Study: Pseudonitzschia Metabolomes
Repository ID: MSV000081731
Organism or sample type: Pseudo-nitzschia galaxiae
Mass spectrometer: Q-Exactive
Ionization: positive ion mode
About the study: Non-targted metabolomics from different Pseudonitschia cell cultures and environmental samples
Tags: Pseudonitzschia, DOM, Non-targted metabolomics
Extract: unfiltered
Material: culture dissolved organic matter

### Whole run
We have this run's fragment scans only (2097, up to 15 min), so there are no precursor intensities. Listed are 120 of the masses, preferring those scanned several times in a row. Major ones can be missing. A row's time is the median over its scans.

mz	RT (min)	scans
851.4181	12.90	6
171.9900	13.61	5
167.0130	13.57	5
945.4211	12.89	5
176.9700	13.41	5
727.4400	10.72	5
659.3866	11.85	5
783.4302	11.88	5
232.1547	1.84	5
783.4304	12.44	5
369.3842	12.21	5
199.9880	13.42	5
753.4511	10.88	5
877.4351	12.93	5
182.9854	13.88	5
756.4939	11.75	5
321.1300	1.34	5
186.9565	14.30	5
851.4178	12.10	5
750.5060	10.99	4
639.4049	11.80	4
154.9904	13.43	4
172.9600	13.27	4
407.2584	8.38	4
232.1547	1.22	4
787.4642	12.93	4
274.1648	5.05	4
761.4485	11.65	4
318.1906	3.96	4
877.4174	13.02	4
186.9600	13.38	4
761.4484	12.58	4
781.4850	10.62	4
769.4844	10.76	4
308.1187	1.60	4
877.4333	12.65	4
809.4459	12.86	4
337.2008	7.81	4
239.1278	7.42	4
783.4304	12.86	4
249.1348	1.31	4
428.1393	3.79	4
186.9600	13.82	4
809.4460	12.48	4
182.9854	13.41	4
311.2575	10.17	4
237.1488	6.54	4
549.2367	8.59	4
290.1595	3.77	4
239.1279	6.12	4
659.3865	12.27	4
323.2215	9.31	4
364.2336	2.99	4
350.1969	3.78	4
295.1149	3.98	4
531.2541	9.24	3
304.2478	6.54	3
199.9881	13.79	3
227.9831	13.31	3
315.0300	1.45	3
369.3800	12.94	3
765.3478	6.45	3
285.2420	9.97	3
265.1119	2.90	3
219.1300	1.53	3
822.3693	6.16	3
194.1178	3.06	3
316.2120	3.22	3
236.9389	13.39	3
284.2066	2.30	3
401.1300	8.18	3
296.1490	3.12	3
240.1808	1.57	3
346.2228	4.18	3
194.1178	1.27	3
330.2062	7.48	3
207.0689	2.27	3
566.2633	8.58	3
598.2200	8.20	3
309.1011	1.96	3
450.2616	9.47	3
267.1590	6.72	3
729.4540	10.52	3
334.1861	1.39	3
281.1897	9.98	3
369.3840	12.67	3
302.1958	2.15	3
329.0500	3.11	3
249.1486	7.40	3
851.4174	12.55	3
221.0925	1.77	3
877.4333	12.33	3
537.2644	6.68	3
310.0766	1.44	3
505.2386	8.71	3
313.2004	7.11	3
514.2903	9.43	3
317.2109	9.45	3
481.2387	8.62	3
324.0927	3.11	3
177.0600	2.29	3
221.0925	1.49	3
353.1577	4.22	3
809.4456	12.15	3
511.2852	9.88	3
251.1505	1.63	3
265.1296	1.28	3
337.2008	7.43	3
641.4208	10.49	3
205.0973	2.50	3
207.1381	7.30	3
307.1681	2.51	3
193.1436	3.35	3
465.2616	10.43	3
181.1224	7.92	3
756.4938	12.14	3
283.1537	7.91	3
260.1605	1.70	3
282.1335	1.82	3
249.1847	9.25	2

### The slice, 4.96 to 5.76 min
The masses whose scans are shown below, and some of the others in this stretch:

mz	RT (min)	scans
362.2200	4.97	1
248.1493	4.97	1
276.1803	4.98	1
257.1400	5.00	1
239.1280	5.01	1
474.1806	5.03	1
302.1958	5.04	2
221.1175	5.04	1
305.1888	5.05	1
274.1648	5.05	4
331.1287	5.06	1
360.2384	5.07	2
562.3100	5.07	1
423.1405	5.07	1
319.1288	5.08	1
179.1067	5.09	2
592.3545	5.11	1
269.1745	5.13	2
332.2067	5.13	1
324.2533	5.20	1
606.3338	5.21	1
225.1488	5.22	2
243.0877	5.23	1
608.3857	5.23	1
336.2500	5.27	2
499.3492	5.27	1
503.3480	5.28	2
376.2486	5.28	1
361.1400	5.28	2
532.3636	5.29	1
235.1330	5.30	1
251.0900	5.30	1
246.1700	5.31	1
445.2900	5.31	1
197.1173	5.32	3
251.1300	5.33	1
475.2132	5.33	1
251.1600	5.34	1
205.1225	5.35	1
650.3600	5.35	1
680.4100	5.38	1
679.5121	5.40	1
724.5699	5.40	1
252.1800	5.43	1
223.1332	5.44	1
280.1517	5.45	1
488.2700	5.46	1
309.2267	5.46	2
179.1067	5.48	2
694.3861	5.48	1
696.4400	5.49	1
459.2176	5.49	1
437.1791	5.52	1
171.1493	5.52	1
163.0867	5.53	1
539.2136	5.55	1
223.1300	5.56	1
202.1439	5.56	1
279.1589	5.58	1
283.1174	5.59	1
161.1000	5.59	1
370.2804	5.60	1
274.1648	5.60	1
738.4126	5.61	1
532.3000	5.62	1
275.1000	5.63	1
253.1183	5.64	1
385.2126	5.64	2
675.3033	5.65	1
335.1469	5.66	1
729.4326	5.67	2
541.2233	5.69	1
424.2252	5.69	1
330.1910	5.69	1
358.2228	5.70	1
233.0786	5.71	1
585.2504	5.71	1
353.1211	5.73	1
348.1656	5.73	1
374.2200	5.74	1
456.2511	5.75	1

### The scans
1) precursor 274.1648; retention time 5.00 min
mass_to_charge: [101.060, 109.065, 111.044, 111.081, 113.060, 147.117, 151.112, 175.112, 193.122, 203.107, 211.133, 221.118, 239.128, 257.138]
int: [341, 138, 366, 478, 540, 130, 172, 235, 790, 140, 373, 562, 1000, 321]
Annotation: Ion C13H24NO5+, likely [M+NH4]+ of C13H20O5; structure open.
Fragment ions: 257.138: C13H21O5+ (loss of NH3) | 239.128: C13H19O4+ (loss of H2O + NH3) | 221.118: C13H17O3+ (loss of 2 H2O + NH3) | 211.133: C12H19O3+ (loss of CH5NO2) | 203.107: C13H15O2+ | 193.122: C12H17O2+ | 175.112: C12H15O+ | 151.112: C10H15O+ | 147.117: C11H15+ | 113.060: C6H9O2+ | 111.081: C7H11O+ | 111.044: C6H7O2+ | 109.065: C7H9O+ | 101.060: C5H9O2+
Chance of each structure for C13H20O5 [M+NH4]+: CC1CC(C)(C2OC(=O)C(C)C(O)C2C)OC1=O, p=37% | CC(=O)C1(C)CC2(O)CC(C)(C(C)=O)OC2(C)O1, p=8% | something else, p=55%

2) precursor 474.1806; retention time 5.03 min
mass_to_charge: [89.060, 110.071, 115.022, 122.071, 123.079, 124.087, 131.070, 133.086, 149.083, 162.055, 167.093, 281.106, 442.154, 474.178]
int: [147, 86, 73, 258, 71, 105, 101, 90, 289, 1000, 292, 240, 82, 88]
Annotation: Low-mass fragments fit 167.093 C7H11N4O+, 149.083 C7H9N4+, 133.086 C6H13O3+, 131.070 C6H11O3+, 124.087 C6H10N3+, 122.071 C6H8N3+, 110.071 C5H8N3+, 89.060 C4H9O2+. Ranked ion formulas (unconfirmed): C22H28N5O5S+, score 0.25.

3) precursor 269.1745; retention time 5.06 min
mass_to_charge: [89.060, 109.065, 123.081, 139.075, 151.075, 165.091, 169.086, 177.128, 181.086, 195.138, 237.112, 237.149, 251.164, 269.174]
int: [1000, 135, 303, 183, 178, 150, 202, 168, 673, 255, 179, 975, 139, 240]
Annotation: Composition C15H25O4+; not identified further.
Fragment ions: 269.174: C15H25O4+ (precursor) | 251.164: C15H23O3+ (loss of H2O) | 237.149: C14H21O3+ (loss of CH4O) | 195.138: C12H19O2+ (loss of C3H6O2) | 181.086: C10H13O3+ (loss of C5H12O) | 177.128: C12H17O+ (loss of C3H8O3) | 169.086: C9H13O3+ | 165.091: C10H13O2+ | 151.075: C9H11O2+ | 139.075: C8H11O2+ | 123.081: C8H11O+ | 109.065: C7H9O+

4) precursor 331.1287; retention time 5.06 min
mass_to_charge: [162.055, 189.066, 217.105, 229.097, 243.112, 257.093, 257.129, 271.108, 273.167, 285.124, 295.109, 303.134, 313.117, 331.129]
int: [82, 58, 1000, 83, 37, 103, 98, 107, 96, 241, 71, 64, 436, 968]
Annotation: Composition C17H19N2O5+; not identified further. A better scan would help confirm this.

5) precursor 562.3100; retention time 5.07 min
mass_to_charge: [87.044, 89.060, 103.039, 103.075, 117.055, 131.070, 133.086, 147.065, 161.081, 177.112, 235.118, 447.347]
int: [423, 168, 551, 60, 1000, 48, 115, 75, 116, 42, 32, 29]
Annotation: [M+NH4]+ of C23H44O14; best candidate, uncertain: COC(=O)COCCOCCOCCOCCOCCOCCOCCOCCOCCOCC(=O)O. Class: Carboxylic acids and derivatives.
Fragment ions: 177.112: C8H17O4+ | 161.081: C7H13O4+ | 147.065: C6H11O4+ | 133.086: C6H13O3+ | 131.070: C6H11O3+ | 117.055: C5H9O3+ | 103.075: C5H11O2+ | 103.039: C4H7O3+ | 89.060: C4H9O2+ | 87.044: C4H7O2+
Chance of each structure for C23H44O14 [M+NH4]+: COC(=O)COCCOCCOCCOCCOCCOCCOCCOCCOCCOCC(=O)O, p=63% | something else, p=37%

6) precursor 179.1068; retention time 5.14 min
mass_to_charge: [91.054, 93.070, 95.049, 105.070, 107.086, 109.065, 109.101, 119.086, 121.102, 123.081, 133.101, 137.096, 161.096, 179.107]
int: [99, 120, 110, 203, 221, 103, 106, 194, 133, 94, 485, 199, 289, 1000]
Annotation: Composition C11H15O2+; not identified further.
Fragment ions: 179.107: C11H15O2+ (precursor) | 161.096: C11H13O+ (loss of H2O) | 137.096: C9H13O+ (loss of C2H2O) | 133.101: C10H13+ (loss of CH2O2) | 123.081: C8H11O+ (loss of C3H4O) | 121.102: C9H13+ (loss of C2H2O2) | 119.086: C9H11+ (loss of C2H4O2) | 109.101: C8H13+ (loss of C3H2O2) | 109.065: C7H9O+ (loss of C4H6O) | 107.086: C8H11+ (loss of C3H4O2) | 105.070: C8H9+ (loss of C3H6O2) | 95.049: C6H7O+ (loss of C5H8O) | 93.070: C7H9+ (loss of C4H6O2) | 91.054: C7H7+ (loss of C4H8O2)

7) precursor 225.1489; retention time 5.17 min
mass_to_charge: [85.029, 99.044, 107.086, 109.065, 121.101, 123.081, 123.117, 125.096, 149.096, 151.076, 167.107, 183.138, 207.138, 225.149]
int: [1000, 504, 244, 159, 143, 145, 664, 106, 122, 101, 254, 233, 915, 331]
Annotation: Composition C13H21O3+; not identified further.
Fragment ions: 225.149: C13H21O3+ (precursor) | 207.138: C13H19O2+ (loss of H2O) | 183.138: C11H19O2+ (loss of C2H2O) | 167.107: C10H15O2+ (loss of C3H6O) | 151.076: C9H11O2+ (loss of C4H10O) | 149.096: C10H13O+ (loss of C3H8O2) | 125.096: C8H13O+ | 123.117: C9H15+ | 123.081: C8H11O+ | 121.101: C9H13+ | 109.065: C7H9O+ | 107.086: C8H11+ | 99.044: C5H7O2+ | 85.029: C4H5O2+

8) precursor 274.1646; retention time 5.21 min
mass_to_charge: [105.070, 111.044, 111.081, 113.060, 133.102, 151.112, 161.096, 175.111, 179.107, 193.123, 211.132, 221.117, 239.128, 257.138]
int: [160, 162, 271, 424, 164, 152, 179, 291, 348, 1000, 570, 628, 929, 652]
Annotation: Composition C13H24NO5+; not identified further.
Fragment ions: 257.138: C13H21O5+ (loss of NH3) | 239.128: C13H19O4+ (loss of H2O + NH3) | 221.117: C13H17O3+ (loss of 2 H2O + NH3) | 211.132: C12H19O3+ (loss of CH5NO2) | 193.123: C12H17O2+ | 179.107: C11H15O2+ | 175.111: C12H15O+ | 161.096: C11H13O+ | 151.112: C10H15O+ | 133.102: C10H13+ | 113.060: C6H9O2+ | 111.081: C7H11O+ | 111.044: C6H7O2+ | 105.070: C8H9+

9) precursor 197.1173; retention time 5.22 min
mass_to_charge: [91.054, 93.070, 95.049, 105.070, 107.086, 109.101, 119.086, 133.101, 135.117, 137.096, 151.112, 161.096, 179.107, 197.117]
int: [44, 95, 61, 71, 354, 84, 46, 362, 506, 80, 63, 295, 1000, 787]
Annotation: C11H16O3, seen as [M+H]+. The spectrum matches Loliolide, CC1(C)CC(O)CC2(C)OC(=O)C=C12 (MSI level 2).
Fragment ions: 197.117: C11H17O3+ (precursor) | 179.107: C11H15O2+ (loss of H2O) | 161.096: C11H13O+ (loss of 2 H2O) | 151.112: C10H15O+ (loss of CH2O2) | 137.096: C9H13O+ (loss of C2H4O2) | 135.117: C10H15+ (loss of CH2O3) | 133.101: C10H13+ (loss of CH2O2 + H2O) | 119.086: C9H11+ (loss of C2H6O3) | 109.101: C8H13+ (loss of C3H4O3) | 107.086: C8H11+ (loss of C3H6O3) | 105.070: C8H9+ (loss of C3H8O3) | 95.049: C6H7O+ | 93.070: C7H9+ | 91.054: C7H7+

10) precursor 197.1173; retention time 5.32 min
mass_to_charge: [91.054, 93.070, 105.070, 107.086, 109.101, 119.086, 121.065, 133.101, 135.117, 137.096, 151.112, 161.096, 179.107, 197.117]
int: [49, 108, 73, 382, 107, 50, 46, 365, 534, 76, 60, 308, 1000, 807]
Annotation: Loliolide, C11H16O3, [M+H]+, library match (level 2). SMILES CC1(C)CC(O)CC2(C)OC(=O)C=C12 A positional isomer or stereoisomer could give the same spectrum.
Fragment ions: 197.117: C11H17O3+ (precursor) | 179.107: C11H15O2+ (loss of H2O) | 161.096: C11H13O+ (loss of 2 H2O) | 151.112: C10H15O+ (loss of CH2O2) | 137.096: C9H13O+ (loss of C2H4O2) | 135.117: C10H15+ (loss of CH2O3) | 133.101: C10H13+ (loss of CH2O2 + H2O) | 121.065: C8H9O+ (loss of C3H8O2) | 119.086: C9H11+ (loss of C2H6O3) | 109.101: C8H13+ (loss of C3H4O3) | 107.086: C8H11+ (loss of C3H6O3) | 105.070: C8H9+ (loss of C3H8O3) | 93.070: C7H9+ | 91.054: C7H7+

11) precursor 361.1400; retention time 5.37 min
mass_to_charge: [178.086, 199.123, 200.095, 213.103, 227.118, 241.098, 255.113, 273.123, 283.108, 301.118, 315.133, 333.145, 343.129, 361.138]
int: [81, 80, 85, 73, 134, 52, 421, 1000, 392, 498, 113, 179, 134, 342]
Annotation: Ion C18H21N2O6+, likely [M+H]+ of C18H20N2O6; structure open.
Fragment ions: 361.138: C18H21N2O6+ (precursor) | 343.129: C18H19N2O5+ (loss of H2O) | 333.145: C17H21N2O5+ (loss of CO) | 301.118: C16H17N2O4+ (loss of C2H4O2) | 283.108: C16H15N2O3+ (loss of C2H6O3) | 273.123: C15H17N2O3+ (loss of C3H4O3) | 255.113: C15H15N2O2+ | 241.098: C14H13N2O2+ | 227.118: C14H15N2O+ | 213.103: C13H13N2O+ | 199.123: C13H15N2+ | 178.086: C10H12NO2+
Chance of each structure for C18H20N2O6 [M+H]+: CC1=C(CCC(=O)O)C(=Cc2[nH]c(C=O)c(C)c2CCC(=O)O)NC1=O (in silico), p=9% | Cc1c(-c2[nH]c(C=O)c(CCC(=O)O)c2C)[nH]c(C=O)c1CCC(=O)O (in silico), p=3% | Cc1c(C=O)[nH]c(-c2[nH]c(C=O)c(C)c2CCC(=O)O)c1CCC(=O)O (in silico), p=3% | something else, p=85%

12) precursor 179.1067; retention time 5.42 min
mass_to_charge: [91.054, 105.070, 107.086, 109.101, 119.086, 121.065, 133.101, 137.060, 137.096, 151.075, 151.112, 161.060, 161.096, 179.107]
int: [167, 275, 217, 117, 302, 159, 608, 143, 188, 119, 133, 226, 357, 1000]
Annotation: Composition C11H15O2+; not identified further.
Fragment ions: 179.107: C11H15O2+ (precursor) | 161.096: C11H13O+ (loss of H2O) | 151.112: C10H15O+ (loss of CO) | 151.075: C9H11O2+ (loss of C2H4) | 137.096: C9H13O+ (loss of C2H2O) | 137.060: C8H9O2+ (loss of C3H6) | 133.101: C10H13+ (loss of CH2O2) | 121.065: C8H9O+ (loss of C3H6O) | 119.086: C9H11+ (loss of C2H4O2) | 109.101: C8H13+ (loss of C3H2O2) | 107.086: C8H11+ (loss of C3H4O2) | 105.070: C8H9+ (loss of C3H6O2) | 91.054: C7H7+ (loss of C4H8O2)

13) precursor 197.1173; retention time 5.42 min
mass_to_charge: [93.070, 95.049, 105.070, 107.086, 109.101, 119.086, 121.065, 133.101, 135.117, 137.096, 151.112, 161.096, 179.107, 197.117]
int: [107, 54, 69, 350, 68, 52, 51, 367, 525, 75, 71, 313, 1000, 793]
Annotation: Putatively Loliolide (C11H16O3, [M+H]+): OC1CC(C)(C)C2=CC(=O)OC2(C)C1 A positional isomer or stereoisomer could give the same spectrum.
Fragment ions: 197.117: C11H17O3+ (precursor) | 179.107: C11H15O2+ (loss of H2O) | 161.096: C11H13O+ (loss of 2 H2O) | 151.112: C10H15O+ (loss of CH2O2) | 137.096: C9H13O+ (loss of C2H4O2) | 135.117: C10H15+ (loss of CH2O3) | 133.101: C10H13+ (loss of CH2O2 + H2O) | 121.065: C8H9O+ (loss of C3H8O2) | 119.086: C9H11+ (loss of C2H6O3) | 109.101: C8H13+ (loss of C3H4O3) | 107.086: C8H11+ (loss of C3H6O3) | 105.070: C8H9+ (loss of C3H8O3) | 95.049: C6H7O+ | 93.070: C7H9+

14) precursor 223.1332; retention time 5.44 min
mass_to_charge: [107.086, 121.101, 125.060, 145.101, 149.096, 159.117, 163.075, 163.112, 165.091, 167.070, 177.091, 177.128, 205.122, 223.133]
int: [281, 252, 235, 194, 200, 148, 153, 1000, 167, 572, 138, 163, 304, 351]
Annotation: Composition C13H19O3+; not identified further.
Fragment ions: 223.133: C13H19O3+ (precursor) | 205.122: C13H17O2+ (loss of H2O) | 177.128: C12H17O+ (loss of CH2O2) | 177.091: C11H13O2+ (loss of C2H6O) | 167.070: C9H11O3+ (loss of C4H8) | 165.091: C10H13O2+ (loss of C3H6O) | 163.112: C11H15O+ (loss of C2H4O2) | 163.075: C10H11O2+ (loss of C3H8O) | 159.117: C12H15+ (loss of CH2O2 + H2O) | 149.096: C10H13O+ (loss of C3H6O2) | 145.101: C11H13+ (loss of C2H6O3) | 125.060: C7H9O2+ (loss of C6H10O) | 121.101: C9H13+ | 107.086: C8H11+

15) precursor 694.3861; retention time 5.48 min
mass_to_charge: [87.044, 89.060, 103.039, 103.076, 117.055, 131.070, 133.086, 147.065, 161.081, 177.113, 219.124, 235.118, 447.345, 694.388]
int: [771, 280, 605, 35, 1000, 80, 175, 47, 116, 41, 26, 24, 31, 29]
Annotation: [M+NH4]+ of C29H56O17; best candidate, uncertain: COC(=O)COCCOCCOCCOCCOCCOCCOCCOCCOCCOCCOCCOCCOCC(=O)O. Class: Carboxylic acids and derivatives.
Fragment ions: 694.388: C29H60NO17+ (precursor) | 177.113: C8H17O4+ | 161.081: C7H13O4+ | 147.065: C6H11O4+ | 133.086: C6H13O3+ | 131.070: C6H11O3+ | 117.055: C5H9O3+ | 103.039: C4H7O3+ | 89.060: C4H9O2+ | 87.044: C4H7O2+
Chance of each structure for C29H56O17 [M+NH4]+: COC(=O)COCCOCCOCCOCCOCCOCCOCCOCCOCCOCCOCCOCCOCC(=O)O, p=62% | something else, p=38%

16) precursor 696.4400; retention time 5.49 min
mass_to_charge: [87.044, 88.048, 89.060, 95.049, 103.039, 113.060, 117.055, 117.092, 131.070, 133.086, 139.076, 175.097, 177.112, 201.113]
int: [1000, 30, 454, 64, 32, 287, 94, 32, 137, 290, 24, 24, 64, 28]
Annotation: [M+NH4]+ of C30H62O16; best candidate, uncertain: HO-PEG15-OH, OCCOCCOCCOCCOCCOCCOCCOCCOCCOCCOCCOCCOCCOCCOCCO.
Fragment ions: 177.112: C8H17O4+ | 133.086: C6H13O3+ | 131.070: C6H11O3+ | 117.055: C5H9O3+ | 113.060: C6H9O2+ | 95.049: C6H7O+ | 89.060: C4H9O2+ | 87.044: C4H7O2+
Chance of each structure for C30H62O16 [M+NH4]+: HO-PEG15-OH, OCCOCCOCCOCCOCCOCCOCCOCCOCCOCCOCCOCCOCCOCCOCCO, p=54% | COC(COCCOCCOCCOCCOCCOCCOCCOCCOCCOCCOCCOCCOCCO)OC (in silico), p=3% | something else, p=43%

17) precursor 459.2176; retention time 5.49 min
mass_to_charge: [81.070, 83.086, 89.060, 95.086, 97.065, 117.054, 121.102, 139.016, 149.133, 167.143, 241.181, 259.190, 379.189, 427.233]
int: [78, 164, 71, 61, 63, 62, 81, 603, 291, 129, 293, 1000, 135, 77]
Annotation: Low-mass fragments fit 167.143 C11H19O+, 121.102 C9H13+, 117.054 C5H9O3+, 97.065 C6H9O+, 95.086 C7H11+, 89.060 C4H9O2+, 83.086 C6H11+, 81.070 C6H9+.

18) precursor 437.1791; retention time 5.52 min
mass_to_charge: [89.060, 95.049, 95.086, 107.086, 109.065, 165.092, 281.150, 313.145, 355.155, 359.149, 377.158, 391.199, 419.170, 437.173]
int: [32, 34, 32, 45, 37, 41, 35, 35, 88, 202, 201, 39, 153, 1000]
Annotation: Losses from the precursor: H2O to 419.170, C2H4O2 to 377.158. Low-mass fragments fit 165.092 C10H13O2+, 109.065 C7H9O+, 107.086 C8H11+, 95.086 C7H11+, 95.049 C6H7O+, 89.060 C4H9O2+.

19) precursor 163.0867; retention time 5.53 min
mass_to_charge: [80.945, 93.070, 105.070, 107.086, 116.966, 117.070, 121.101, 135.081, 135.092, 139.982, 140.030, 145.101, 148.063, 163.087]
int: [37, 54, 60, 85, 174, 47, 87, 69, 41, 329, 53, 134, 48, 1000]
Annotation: Tentative composition C9H11N2O+.

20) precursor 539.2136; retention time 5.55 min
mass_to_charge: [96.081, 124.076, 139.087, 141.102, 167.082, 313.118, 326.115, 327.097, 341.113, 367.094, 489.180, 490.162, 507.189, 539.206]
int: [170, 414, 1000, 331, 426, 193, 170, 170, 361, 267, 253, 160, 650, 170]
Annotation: Ion C27H31N4O8+, likely [M+H]+ of C27H30N4O8; structure open.
Fragment ions: 507.189: C26H27N4O7+ (loss of CH4O) | 490.162: C26H24N3O7+ | 367.094: C19H15N2O6+ | 341.113: C18H17N2O5+ | 327.097: C17H15N2O5+ | 313.118: C17H17N2O4+ | 167.082: C8H11N2O2+ | 141.102: C7H13N2O+ | 139.087: C7H11N2O+ | 124.076: C7H10NO+ | 96.081: C6H10N+

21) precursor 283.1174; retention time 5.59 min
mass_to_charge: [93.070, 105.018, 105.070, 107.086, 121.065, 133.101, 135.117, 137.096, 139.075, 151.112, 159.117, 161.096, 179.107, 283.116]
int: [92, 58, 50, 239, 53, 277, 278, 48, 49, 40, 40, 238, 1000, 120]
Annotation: Ion C14H19O6+, likely [M+H]+ of C14H18O6; structure open.
Fragment ions: 283.116: C14H19O6+ (precursor) | 179.107: C11H15O2+ | 161.096: C11H13O+ | 159.117: C12H15+ | 139.075: C8H11O2+ | 137.096: C9H13O+ | 135.117: C10H15+ | 133.101: C10H13+ | 121.065: C8H9O+ | 107.086: C8H11+ | 105.070: C8H9+ | 105.018: C3H5O4+ | 93.070: C7H9+

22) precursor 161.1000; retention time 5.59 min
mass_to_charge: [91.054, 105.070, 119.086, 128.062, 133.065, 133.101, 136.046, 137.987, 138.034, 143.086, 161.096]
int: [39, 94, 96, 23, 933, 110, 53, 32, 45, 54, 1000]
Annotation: Unassigned.

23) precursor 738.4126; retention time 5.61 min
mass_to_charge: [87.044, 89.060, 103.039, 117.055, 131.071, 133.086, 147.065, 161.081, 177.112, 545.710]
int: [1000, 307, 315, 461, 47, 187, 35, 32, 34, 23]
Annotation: [M+NH4]+ of C31H60O18; best candidate, uncertain: COC(=O)COCCOCCOCCOCCOCCOCCOCCOCCOCCOCCOCCOCCOCCOCC(=O)O. Class: Carboxylic acids and derivatives.
Fragment ions: 133.086: C6H13O3+ | 131.071: C6H11O3+ | 117.055: C5H9O3+ | 103.039: C4H7O3+ | 89.060: C4H9O2+ | 87.044: C4H7O2+
Chance of each structure for C31H60O18 [M+NH4]+: COC(=O)COCCOCCOCCOCCOCCOCCOCCOCCOCCOCCOCCOCCOCCOCC(=O)O, p=53% | something else, p=47%

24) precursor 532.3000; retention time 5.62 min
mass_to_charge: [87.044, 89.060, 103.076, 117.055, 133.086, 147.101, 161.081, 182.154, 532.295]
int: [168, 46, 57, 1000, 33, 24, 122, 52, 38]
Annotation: Low-mass fragments fit 161.081 C7H13O4+, 117.055 C5H9O3+, 103.076 C5H11O2+, 87.044 C4H7O2+. Ranked ion formulas (unconfirmed): C26H43N3NaO7+, score 0.10.

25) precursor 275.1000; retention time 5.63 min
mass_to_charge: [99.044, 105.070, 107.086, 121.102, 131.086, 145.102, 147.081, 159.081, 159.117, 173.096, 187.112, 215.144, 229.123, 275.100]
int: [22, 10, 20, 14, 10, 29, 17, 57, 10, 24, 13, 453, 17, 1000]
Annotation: Composition C12H16N2NaO4+; not identified further. Another ion of the same compound would help confirm this.

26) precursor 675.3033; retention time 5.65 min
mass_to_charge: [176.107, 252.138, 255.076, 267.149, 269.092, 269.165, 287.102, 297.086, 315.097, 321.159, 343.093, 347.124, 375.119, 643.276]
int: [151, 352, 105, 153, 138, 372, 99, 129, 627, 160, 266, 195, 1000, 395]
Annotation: Tentative composition C36H43N4O9+.
Fragment ions: 643.276: C35H39N4O8+ (loss of CH4O) | 375.119: C18H19N2O7+ | 347.124: C17H19N2O6+ | 343.093: C17H15N2O6+ | 315.097: C16H15N2O5+ | 287.102: C15H15N2O4+ | 269.165: C17H21N2O+ | 269.092: C15H13N2O3+ | 267.149: C17H19N2O+ | 255.076: C14H11N2O3+ | 252.138: C17H18NO+ | 176.107: C11H14NO+

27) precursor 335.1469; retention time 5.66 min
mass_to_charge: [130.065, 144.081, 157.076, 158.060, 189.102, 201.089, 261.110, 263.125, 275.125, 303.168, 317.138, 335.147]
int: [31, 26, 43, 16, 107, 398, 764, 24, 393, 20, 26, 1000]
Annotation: Ion C16H24NaO6+, likely [M+Na]+ of C16H24O6; structure open.
Fragment ions: 335.147: C16H24NaO6+ (precursor) | 275.125: C14H20NaO4+ (loss of C2H4O2) | 261.110: C13H18NaO4+ (loss of C3H6O2) | 201.089: C11H14NaO2+

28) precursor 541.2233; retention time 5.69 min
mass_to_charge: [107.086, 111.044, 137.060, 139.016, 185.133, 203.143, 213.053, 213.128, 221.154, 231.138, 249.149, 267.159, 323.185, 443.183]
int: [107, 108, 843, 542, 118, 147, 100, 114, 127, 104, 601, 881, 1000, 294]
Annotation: Low-mass fragments fit 137.060 C8H9O2+, 111.044 C6H7O2+, 107.086 C8H11+.

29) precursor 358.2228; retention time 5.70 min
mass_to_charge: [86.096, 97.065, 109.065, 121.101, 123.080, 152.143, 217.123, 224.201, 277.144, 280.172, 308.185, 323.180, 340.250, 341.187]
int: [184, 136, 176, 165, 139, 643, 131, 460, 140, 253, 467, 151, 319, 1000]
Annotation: Tentative composition C18H32NO6+. A better scan would help confirm this.
Fragment ions: 308.185: C17H26NO4+ | 277.144: C16H21O4+ | 224.201: C14H26NO+ | 152.143: C10H18N+ | 123.080: C8H11O+ | 121.101: C9H13+ | 109.065: C7H9O+ | 97.065: C6H9O+ | 86.096: C5H12N+

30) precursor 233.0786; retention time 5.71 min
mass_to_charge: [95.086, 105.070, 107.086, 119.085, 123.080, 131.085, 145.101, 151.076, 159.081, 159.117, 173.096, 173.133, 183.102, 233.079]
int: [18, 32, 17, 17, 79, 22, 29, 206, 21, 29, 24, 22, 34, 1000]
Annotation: Tentative composition C11H14NaO4+.
Fragment ions: 233.079: C11H14NaO4+ (precursor) | 159.081: C11H11O+ | 151.076: C9H11O2+ (loss of C2H3NaO2) | 131.085: C10H11+ | 123.080: C8H11O+ | 119.085: C9H11+ | 107.086: C8H11+ | 105.070: C8H9+ | 95.086: C7H11+

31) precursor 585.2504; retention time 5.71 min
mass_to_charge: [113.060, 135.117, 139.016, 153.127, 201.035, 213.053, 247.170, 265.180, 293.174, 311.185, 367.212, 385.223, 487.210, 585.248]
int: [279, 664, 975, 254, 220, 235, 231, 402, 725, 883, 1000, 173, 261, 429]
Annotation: Low-mass fragments fit 153.127 C10H17O+, 135.117 C10H15+, 113.060 C6H9O2+.

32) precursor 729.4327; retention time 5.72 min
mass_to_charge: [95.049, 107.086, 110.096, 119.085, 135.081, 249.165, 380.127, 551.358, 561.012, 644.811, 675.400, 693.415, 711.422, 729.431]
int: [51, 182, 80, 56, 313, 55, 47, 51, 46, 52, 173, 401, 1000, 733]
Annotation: Tentative composition C40H61N2O10+. A better scan would help confirm this.
Fragment ions: 729.431: C40H61N2O10+ (precursor) | 711.422: C40H59N2O9+ (loss of H2O) | 675.400: C40H55N2O7+ (loss of 3 H2O) | 551.358: C31H51O8+ | 380.127: C25H18NO3+ | 135.081: C9H11O+ | 119.085: C9H11+ | 110.096: C7H12N+ | 107.086: C8H11+ | 95.049: C6H7O+

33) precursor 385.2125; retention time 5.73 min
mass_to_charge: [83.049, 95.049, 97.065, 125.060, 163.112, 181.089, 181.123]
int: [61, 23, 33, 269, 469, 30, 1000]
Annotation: Low-mass fragments fit 163.112 C11H15O+, 125.060 C7H9O2+, 83.049 C5H7O+.

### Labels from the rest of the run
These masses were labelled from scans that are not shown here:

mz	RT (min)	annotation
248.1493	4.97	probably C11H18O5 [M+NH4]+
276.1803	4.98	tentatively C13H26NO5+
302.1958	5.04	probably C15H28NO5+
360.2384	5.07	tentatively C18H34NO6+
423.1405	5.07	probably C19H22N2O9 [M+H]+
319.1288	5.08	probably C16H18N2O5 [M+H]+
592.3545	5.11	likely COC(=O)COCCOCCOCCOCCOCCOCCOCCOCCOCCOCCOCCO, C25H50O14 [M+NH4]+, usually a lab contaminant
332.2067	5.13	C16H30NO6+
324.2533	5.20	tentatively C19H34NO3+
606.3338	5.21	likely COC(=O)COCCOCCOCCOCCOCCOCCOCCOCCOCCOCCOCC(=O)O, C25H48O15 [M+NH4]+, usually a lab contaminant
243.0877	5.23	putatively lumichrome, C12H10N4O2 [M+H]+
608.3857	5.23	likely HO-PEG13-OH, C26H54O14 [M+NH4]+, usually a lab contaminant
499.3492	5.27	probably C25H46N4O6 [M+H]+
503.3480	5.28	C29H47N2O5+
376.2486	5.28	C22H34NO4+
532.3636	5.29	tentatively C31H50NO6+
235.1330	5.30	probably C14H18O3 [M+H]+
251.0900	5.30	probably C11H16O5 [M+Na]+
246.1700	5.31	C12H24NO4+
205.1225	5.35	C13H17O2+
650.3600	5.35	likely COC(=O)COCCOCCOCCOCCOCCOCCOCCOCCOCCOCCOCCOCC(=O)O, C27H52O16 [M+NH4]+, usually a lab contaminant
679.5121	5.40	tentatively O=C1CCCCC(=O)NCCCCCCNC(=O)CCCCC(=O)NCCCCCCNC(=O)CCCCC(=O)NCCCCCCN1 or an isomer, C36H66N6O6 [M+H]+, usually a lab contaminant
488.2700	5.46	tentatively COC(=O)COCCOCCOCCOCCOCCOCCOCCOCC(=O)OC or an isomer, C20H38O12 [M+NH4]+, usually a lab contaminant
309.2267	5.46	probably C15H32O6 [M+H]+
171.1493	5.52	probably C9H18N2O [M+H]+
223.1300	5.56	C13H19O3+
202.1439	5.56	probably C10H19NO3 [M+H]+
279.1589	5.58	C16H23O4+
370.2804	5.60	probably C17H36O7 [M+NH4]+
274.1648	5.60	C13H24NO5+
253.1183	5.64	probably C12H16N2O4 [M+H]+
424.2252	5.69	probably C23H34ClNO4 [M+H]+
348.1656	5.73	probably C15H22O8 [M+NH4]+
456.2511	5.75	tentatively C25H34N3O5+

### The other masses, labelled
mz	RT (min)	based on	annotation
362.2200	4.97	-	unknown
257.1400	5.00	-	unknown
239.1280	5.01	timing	probably [M+H-H2O]+ of the molecule that gives 274.1648 (C13H20O5)
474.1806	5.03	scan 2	unknown
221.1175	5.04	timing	probably [M+H-2H2O]+ of the molecule that gives 274.1648 (C13H20O5)
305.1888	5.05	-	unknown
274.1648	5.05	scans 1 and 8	probably C13H20O5 [M+NH4]+
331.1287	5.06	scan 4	probably C17H19N2O5+
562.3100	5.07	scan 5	tentatively COC(=O)COCCOCCOCCOCCOCCOCCOCCOCCOCCOCC(=O)O, C23H44O14 [M+NH4]+, usually a lab contaminant
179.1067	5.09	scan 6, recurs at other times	C11H15O2+ (perhaps background, or a peak's tail)
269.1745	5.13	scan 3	C15H25O4+
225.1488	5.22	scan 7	C13H21O3+
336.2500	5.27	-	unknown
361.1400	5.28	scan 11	probably C18H20N2O6 [M+H]+
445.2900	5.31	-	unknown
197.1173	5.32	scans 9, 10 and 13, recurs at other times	putatively Loliolide, C11H16O3 [M+H]+ (perhaps background, or a peak's tail)
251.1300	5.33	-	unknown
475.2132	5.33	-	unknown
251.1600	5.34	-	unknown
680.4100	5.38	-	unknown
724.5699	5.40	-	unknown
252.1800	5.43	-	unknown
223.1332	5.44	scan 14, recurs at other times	C13H19O3+ (perhaps background, or a peak's tail)
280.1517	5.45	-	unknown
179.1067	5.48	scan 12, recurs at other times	C11H15O2+ (perhaps background, or a peak's tail)
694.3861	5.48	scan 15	tentatively COC(=O)COCCOCCOCCOCCOCCOCCOCCOCCOCCOCCOCCOCCOCC(=O)O, C29H56O17 [M+NH4]+, usually a lab contaminant
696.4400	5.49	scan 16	tentatively HO-PEG15-OH, C30H62O16 [M+NH4]+, usually a lab contaminant
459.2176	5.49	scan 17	unknown
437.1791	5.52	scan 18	unknown
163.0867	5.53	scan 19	tentatively C9H11N2O+
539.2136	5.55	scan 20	probably C27H30N4O8 [M+H]+
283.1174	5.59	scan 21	probably C14H18O6 [M+H]+
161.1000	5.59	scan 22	unknown
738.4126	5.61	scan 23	tentatively COC(=O)COCCOCCOCCOCCOCCOCCOCCOCCOCCOCCOCCOCCOCCOCC(=O)O, C31H60O18 [M+NH4]+, usually a lab contaminant
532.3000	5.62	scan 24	unknown
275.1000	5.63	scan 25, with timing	probably [M+Na]+ of the molecule that gives 253.1183 (C12H16N2O4)
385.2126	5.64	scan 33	unknown
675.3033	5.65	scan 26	tentatively C36H43N4O9+
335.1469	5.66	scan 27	probably C16H24O6 [M+Na]+
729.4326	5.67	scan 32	tentatively C40H61N2O10+
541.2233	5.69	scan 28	unknown
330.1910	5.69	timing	probably [M+NH4]+ of the molecule that gives 335.1469 (C16H24O6)
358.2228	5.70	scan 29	tentatively C18H32NO6+
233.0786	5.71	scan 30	tentatively C11H14NaO4+
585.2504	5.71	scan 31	unknown
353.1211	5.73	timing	probably [M+Na]+ of the molecule that gives 348.1656 (C15H22O8)
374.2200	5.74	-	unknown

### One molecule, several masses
- At 5.05 min, 3 masses probably come from one molecule, C13H20O5: 274.1648 [M+NH4]+, 239.1280 [M+H-H2O]+ and 221.1175 [M+H-2H2O]+.
- At 5.64 min, 2 masses probably come from one molecule, C12H16N2O4: 253.1183 [M+H]+ and 275.1000 [M+Na]+.
- At 5.66 min, 2 masses probably come from one molecule, C16H24O6: 335.1469 [M+Na]+ and 330.1910 [M+NH4]+.
- At 5.73 min, 2 masses probably come from one molecule, C15H22O8: 348.1656 [M+NH4]+ and 353.1211 [M+Na]+.